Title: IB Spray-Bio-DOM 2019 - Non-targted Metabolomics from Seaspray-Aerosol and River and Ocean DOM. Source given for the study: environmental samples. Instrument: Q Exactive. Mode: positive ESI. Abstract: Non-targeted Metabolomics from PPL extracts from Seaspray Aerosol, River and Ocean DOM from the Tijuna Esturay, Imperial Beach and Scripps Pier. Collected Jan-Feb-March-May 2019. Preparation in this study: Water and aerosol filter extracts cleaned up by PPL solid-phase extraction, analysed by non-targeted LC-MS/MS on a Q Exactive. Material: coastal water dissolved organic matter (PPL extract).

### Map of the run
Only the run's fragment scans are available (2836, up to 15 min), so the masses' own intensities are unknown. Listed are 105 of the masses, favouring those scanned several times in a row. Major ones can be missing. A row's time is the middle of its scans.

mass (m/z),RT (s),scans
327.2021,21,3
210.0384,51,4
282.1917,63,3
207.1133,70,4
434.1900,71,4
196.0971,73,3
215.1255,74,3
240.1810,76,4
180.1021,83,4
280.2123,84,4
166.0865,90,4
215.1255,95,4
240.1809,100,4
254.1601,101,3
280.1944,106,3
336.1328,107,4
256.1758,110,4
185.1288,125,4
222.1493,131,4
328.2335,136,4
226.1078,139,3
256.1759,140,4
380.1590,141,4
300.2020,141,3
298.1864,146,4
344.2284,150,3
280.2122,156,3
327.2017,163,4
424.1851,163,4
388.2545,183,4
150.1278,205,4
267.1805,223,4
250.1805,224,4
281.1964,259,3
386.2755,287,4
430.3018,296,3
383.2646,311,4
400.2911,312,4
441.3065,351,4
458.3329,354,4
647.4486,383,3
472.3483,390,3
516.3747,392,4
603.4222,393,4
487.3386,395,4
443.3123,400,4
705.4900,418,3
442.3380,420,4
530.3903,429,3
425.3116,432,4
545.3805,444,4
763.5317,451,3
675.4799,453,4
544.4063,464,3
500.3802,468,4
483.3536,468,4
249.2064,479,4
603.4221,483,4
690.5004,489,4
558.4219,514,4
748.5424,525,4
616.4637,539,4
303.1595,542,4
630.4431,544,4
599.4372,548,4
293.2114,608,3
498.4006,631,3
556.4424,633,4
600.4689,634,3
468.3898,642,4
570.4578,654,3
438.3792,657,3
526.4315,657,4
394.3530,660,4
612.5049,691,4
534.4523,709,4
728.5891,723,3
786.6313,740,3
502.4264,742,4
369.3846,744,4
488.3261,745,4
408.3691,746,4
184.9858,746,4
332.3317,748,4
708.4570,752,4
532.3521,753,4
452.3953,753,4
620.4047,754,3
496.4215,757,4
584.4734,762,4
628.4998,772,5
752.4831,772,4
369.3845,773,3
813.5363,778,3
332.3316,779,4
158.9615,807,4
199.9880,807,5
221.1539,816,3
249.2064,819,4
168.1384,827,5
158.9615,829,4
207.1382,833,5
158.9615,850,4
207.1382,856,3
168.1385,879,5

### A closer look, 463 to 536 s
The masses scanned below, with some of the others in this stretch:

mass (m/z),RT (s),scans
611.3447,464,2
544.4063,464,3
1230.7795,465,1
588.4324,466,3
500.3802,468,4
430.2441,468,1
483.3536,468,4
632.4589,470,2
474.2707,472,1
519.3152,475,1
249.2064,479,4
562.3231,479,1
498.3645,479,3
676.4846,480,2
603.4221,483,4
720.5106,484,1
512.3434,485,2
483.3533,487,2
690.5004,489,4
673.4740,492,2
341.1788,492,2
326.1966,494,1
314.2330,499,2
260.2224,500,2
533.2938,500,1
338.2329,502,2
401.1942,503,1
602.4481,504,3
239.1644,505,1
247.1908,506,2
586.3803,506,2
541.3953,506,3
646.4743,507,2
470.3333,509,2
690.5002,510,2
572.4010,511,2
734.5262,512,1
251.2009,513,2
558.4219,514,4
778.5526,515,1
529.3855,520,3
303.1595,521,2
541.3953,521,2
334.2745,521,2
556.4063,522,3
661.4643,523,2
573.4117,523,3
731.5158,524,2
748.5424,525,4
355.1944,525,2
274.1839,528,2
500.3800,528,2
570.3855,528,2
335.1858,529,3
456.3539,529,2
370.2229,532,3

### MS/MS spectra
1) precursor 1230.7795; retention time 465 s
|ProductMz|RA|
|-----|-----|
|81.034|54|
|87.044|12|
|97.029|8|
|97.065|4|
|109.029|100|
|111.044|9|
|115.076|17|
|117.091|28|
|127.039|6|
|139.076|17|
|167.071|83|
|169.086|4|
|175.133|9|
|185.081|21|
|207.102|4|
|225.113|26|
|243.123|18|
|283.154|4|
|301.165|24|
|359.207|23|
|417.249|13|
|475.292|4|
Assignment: Low-mass fragments fit 167.071 C9H11O3+, 117.091 C6H13O2+, 115.076 C6H11O2+, 109.029 C6H5O2+, 81.034 C5H5O+. Formula: undetermined. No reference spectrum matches.

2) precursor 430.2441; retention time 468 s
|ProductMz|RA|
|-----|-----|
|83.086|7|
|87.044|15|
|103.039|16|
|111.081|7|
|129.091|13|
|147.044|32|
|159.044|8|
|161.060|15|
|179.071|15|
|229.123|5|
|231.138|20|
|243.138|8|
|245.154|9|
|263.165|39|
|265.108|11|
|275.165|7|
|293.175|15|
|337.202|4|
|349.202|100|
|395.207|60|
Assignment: Neutral losses: H2O + NH3 to 395.207. Assigned product ions: 395.207 C21H31O7+, 349.202 C20H29O5+, 263.165 C16H23O3+, 147.044 C9H7O2+. Likely formula C21H32O8 ([M+NH4]+, ion C21H36NO8+).

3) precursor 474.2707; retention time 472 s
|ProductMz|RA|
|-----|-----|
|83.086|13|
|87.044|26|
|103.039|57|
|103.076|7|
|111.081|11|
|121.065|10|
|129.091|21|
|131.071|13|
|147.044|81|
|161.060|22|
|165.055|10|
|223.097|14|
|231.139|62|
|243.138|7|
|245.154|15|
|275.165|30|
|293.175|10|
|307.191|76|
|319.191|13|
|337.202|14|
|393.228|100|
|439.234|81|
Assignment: Neutral losses: H2O + NH3 to 439.234. Assigned product ions: 439.234 C23H35O8+, 393.228 C22H33O6+, 307.191 C18H27O4+, 231.139 C15H19O2+, 147.044 C9H7O2+, 103.039 C4H7O3+. Likely formula C23H36O9 ([M+NH4]+, ion C23H40NO9+).

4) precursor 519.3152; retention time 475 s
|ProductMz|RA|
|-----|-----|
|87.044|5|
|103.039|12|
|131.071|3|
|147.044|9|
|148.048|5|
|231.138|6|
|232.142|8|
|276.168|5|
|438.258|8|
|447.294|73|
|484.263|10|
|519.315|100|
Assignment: Likely formula C24H48O10 ([M+Na]+, ion C24H48NaO10+). This ion alone may not settle the call.

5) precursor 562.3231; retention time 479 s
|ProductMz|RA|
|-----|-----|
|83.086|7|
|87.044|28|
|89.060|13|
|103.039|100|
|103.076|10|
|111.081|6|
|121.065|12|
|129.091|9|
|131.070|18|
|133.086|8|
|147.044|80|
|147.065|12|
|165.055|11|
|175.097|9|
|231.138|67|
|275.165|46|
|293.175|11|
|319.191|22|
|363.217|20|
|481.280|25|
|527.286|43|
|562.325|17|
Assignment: Neutral losses: H2O + NH3 to 527.286. Peaks explained: 231.138 C15H19O2+, 147.044 C9H7O2+, 103.039 C4H7O3+. Likely formula C27H44O11 ([M+NH4]+, ion C27H48NO11+).

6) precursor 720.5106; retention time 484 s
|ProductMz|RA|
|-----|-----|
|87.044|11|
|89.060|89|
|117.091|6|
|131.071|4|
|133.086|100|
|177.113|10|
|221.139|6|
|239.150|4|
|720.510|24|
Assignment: Low-mass fragments fit 117.091 C6H13O2+, 89.060 C4H9O2+, 87.044 C4H7O2+. Formula: undetermined. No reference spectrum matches.

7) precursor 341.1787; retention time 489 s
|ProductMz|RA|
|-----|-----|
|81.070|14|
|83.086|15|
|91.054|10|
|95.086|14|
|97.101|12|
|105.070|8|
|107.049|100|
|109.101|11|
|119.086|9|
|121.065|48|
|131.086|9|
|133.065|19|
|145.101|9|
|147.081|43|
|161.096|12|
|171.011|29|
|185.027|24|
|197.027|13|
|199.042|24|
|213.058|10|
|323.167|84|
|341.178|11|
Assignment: Neutral losses: H2O to 323.167. Tentative composition C18H29O4S+.

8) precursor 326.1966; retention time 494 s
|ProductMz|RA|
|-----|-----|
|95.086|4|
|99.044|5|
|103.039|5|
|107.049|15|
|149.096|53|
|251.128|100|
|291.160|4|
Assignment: Fragments: 251.128 C14H19O4+, 149.096 C10H13O+, 107.049 C7H7O+, 99.044 C5H7O2+. Likely formula C17H24O5 ([M+NH4]+, ion C17H28NO5+).

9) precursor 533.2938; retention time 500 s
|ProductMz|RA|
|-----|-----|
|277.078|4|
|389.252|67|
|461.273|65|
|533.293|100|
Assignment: Assigned product ions: 461.273 C21H42NaO9+, 389.252 C18H38NaO7+. Likely formula C24H46O11 ([M+Na]+, ion C24H46NaO11+).

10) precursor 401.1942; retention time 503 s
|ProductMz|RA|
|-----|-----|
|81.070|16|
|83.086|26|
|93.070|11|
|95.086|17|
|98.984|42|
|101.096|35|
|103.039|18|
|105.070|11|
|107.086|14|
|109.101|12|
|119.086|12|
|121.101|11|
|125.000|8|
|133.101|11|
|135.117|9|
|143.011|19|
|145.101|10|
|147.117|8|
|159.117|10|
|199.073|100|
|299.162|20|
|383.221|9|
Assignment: Tentative composition C16H34O9P+.
Possible structures for C16H33O9P [M+H]+ (probability): CCCCOCCOP(=O)(OCCOCCCC)OCCOCC(=O)O (in silico), p=0.12; not listed, p=0.88

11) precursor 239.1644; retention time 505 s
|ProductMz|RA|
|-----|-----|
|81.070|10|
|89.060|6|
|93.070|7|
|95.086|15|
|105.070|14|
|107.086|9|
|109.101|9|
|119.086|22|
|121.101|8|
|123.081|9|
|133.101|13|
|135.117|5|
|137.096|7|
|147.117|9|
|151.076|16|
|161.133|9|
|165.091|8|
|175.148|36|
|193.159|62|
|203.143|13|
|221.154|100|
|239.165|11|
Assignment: Neutral losses: H2O to 221.154, 2 H2O to 203.143, CH2O2 to 193.159, CH2O2 + H2O to 175.148. Fragments: 221.154 C14H21O2+, 193.159 C13H21O+. [M+H]+ of C14H22O3; best candidate, uncertain: 3,4-Dimethyl-5-pentyl-2-furanpropanoic acid, CCCCCc1oc(CCC(=O)O)c(C)c1C.
Possible structures for C14H22O3 [M+H]+ (probability): 3,4-Dimethyl-5-pentyl-2-furanpropanoic acid, CCCCCc1oc(CCC(=O)O)c(C)c1C, p=0.56; not listed, p=0.44

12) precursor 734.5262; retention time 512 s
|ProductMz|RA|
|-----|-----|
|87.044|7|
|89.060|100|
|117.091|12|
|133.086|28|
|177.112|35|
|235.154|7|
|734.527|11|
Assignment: Fragments: 235.154 C11H23O5+, 177.112 C8H17O4+, 117.091 C6H13O2+, 89.060 C4H9O2+. Likely formula C35H72O14 ([M+NH4]+, ion C35H76NO14+).
Possible structures for C35H72O14 [M+NH4]+ (probability): CC(CO)OCC(C)OCC(C)OCC(C)OCC(C)OCC(C)OCC(C)OCC(C)OCC(C)OCCOCCOCCOCCO (in silico), p=0.14; CCCCCCCCCOCCOCCOCCOCCOCCOCCOCCOCCOCCOCCOCCOCCOCCO, p=0.05; not listed, p=0.81

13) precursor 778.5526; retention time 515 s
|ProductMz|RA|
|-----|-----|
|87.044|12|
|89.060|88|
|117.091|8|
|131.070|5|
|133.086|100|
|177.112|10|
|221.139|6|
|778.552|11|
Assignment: Low-mass fragments fit 117.091 C6H13O2+, 89.060 C4H9O2+, 87.044 C4H7O2+. Formula: undetermined. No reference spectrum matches.

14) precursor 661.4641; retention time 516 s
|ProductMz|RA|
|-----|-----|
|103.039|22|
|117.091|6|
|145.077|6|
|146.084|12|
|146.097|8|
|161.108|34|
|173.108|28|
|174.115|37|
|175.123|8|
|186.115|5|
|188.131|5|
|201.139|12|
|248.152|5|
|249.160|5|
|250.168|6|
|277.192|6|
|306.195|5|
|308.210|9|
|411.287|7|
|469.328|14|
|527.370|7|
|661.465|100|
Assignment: Low-mass fragments fit 173.108 C11H13N2+, 161.108 C10H13N2+, 146.097 C10H12N+, 145.077 C9H9N2+, 103.039 C4H7O3+. Tentative formulas, best first: C34H65N2O10+ 0.12. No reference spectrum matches.

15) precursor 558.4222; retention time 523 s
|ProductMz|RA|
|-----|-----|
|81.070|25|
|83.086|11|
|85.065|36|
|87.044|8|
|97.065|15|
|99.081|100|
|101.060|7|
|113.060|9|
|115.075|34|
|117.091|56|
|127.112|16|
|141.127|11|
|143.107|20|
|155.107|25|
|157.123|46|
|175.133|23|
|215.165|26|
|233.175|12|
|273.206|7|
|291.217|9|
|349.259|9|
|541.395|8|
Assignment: Assigned product ions: 117.091 C6H13O2+, 99.081 C6H11O+. Tentatively PPG (9), CC(O)COC(C)COC(C)COC(C)COC(C)COC(C)COC(C)COC(C)COC(C)CO or a related isomer (C27H56O10, [M+NH4]+).
Possible structures for C27H56O10 [M+NH4]+ (probability): PPG (9), CC(O)COC(C)COC(C)COC(C)COC(C)COC(C)COC(C)COC(C)COC(C)CO, p=0.18; not listed, p=0.82

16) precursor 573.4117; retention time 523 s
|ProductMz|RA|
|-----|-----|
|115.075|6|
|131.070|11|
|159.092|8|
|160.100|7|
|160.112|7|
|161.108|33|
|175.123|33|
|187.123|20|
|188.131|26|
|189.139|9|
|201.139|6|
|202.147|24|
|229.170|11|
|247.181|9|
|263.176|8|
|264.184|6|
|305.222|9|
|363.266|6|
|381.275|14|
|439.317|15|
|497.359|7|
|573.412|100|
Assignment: Fragments: 439.317 C24H43N2O5+, 381.275 C21H37N2O4+, 187.123 C12H15N2+, 175.123 C11H15N2+, 161.108 C10H13N2+, 131.070 C6H11O3+. Tentative composition C30H57N2O8+.

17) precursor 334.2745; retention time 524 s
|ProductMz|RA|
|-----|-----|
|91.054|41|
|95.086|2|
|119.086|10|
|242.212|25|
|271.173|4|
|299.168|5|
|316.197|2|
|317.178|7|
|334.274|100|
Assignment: Peaks explained: 242.212 C14H28NO2+, 119.086 C9H11+, 95.086 C7H11+, 91.054 C7H7+. Likely formula C21H36NO2 ([M]+, ion C21H36NO2+).
Possible structures for C21H36NO2 [M]+ (probability): C[N+](C)(CCCCCCCCCCCC(=O)O)Cc1ccccc1 (in silico), p=0.19; benzyl-(2-decoxy-2-oxoethyl)-dimethylazanium, CCCCCCCCCCOC(=O)C[N+](C)(C)Cc1ccccc1, p=0.05; not listed, p=0.76

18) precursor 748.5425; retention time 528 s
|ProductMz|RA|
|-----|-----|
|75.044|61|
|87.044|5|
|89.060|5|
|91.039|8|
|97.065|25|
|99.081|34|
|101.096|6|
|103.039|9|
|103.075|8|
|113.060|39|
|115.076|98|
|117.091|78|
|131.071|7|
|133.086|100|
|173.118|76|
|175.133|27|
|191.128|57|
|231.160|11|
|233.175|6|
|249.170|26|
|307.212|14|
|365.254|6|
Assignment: Assigned product ions: 117.091 C6H13O2+, 115.076 C6H11O2+. Likely formula C36H74O14 ([M+NH4]+, ion C36H78NO14+).

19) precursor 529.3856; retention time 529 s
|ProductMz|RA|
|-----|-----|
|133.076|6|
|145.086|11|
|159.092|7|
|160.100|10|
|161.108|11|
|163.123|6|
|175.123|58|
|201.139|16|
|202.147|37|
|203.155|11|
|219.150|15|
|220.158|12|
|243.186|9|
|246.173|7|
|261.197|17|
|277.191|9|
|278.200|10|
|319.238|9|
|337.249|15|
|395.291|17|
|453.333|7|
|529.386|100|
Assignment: Likely formula C28H52N2O7 ([M+H]+, ion C28H53N2O7+). A better scan would help confirm this.

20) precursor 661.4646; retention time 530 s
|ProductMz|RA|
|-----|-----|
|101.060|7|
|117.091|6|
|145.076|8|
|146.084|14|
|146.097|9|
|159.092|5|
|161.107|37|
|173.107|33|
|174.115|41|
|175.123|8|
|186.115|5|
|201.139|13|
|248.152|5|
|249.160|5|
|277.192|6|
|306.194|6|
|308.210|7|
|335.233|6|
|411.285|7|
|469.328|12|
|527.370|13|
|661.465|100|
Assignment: Low-mass fragments fit 173.107 C11H13N2+, 161.107 C10H13N2+, 146.097 C10H12N+, 145.076 C9H9N2+, 101.060 C5H9O2+. Tentative formulas, best first: C34H65N2O10+ 0.11. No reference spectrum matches.

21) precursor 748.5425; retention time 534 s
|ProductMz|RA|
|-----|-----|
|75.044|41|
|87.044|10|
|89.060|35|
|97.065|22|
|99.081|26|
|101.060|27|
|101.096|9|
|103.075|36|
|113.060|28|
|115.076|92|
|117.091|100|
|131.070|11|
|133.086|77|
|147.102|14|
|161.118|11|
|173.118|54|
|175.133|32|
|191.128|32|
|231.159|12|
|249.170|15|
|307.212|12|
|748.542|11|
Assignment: Likely formula C36H74O14 ([M+NH4]+, ion C36H78NO14+).

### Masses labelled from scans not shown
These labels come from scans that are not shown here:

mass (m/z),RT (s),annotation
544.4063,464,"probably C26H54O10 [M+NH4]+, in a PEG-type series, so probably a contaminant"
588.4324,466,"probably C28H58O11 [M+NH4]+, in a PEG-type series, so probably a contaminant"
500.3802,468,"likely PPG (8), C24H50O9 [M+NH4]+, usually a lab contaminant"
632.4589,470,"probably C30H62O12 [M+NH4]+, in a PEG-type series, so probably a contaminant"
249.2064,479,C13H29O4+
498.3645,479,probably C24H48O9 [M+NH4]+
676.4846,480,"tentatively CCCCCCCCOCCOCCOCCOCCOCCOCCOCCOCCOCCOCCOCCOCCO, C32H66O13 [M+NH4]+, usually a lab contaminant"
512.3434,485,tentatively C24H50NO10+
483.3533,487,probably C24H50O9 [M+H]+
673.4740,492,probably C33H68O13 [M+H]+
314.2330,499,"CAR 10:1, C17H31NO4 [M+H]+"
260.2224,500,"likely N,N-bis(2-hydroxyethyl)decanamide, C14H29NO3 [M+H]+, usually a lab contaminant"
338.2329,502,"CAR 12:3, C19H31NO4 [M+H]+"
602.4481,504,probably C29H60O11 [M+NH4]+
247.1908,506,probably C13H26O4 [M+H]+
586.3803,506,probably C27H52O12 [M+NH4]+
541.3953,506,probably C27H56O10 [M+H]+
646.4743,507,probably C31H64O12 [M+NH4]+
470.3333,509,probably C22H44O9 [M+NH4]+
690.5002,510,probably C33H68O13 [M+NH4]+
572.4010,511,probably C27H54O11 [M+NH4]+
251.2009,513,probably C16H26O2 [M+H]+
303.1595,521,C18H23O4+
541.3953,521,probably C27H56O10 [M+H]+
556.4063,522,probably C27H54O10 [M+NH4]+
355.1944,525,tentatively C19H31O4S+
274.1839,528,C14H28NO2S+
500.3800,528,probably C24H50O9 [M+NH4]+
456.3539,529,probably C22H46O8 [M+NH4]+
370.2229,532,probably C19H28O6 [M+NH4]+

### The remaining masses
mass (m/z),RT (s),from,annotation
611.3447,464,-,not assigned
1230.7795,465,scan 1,not assigned
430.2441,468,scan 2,probably C21H32O8 [M+NH4]+
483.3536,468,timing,"probably [M+H]+ of the molecule that gives 500.3802 (likely PPG (8)), usually a lab contaminant"
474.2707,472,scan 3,probably C23H36O9 [M+NH4]+
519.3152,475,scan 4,probably C24H48O10 [M+Na]+
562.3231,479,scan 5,probably C27H44O11 [M+NH4]+
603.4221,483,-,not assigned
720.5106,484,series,"likely an ethoxylated polymer, one of a series with steps of C2H4O"
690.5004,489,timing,probably [M+NH4]+ of the molecule that gives 673.4740 (C33H68O13)
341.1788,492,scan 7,tentatively C18H29O4S+
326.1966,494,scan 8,probably C17H24O5 [M+NH4]+
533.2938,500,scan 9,probably C24H46O11 [M+Na]+
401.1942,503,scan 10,tentatively C16H34O9P+
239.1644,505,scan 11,"tentatively 3,4-Dimethyl-5-pentyl-2-furanpropanoic acid, C14H22O3 [M+H]+"
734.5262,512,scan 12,probably C35H72O14 [M+NH4]+
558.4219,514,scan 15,"tentatively PPG (9) or an isomer, C27H56O10 [M+NH4]+, usually a lab contaminant"
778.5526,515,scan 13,not assigned
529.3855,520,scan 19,probably C28H52N2O7 [M+H]+
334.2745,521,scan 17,probably C21H36NO2 [M]+
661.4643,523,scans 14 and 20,not assigned
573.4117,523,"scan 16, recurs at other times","tentatively C30H57N2O8+ (perhaps background, or a peak's tail)"
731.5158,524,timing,probably [M+H]+ of the molecule that gives 748.5424 (C36H74O14)
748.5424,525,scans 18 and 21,probably C36H74O14 [M+NH4]+
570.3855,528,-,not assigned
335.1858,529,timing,probably [M+H-H2O]+ of the molecule that gives 370.2229 (C19H28O6)

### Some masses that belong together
- At 468 s, 2 masses probably come from one molecule, likely PPG (8) (C24H50O9), usually a lab contaminant: 500.3802 [M+NH4]+ and 483.3536 [M+H]+.
- At 492 s, 2 masses probably come from one molecule, C33H68O13: 673.4740 [M+H]+ and 690.5004 [M+NH4]+.
- At 525 s, 2 masses probably come from one molecule, C36H74O14: 748.5424 [M+NH4]+ and 731.5158 [M+H]+.
- At 532 s, 2 masses probably come from one molecule, C19H28O6: 370.2229 [M+NH4]+ and 335.1858 [M+H-H2O]+.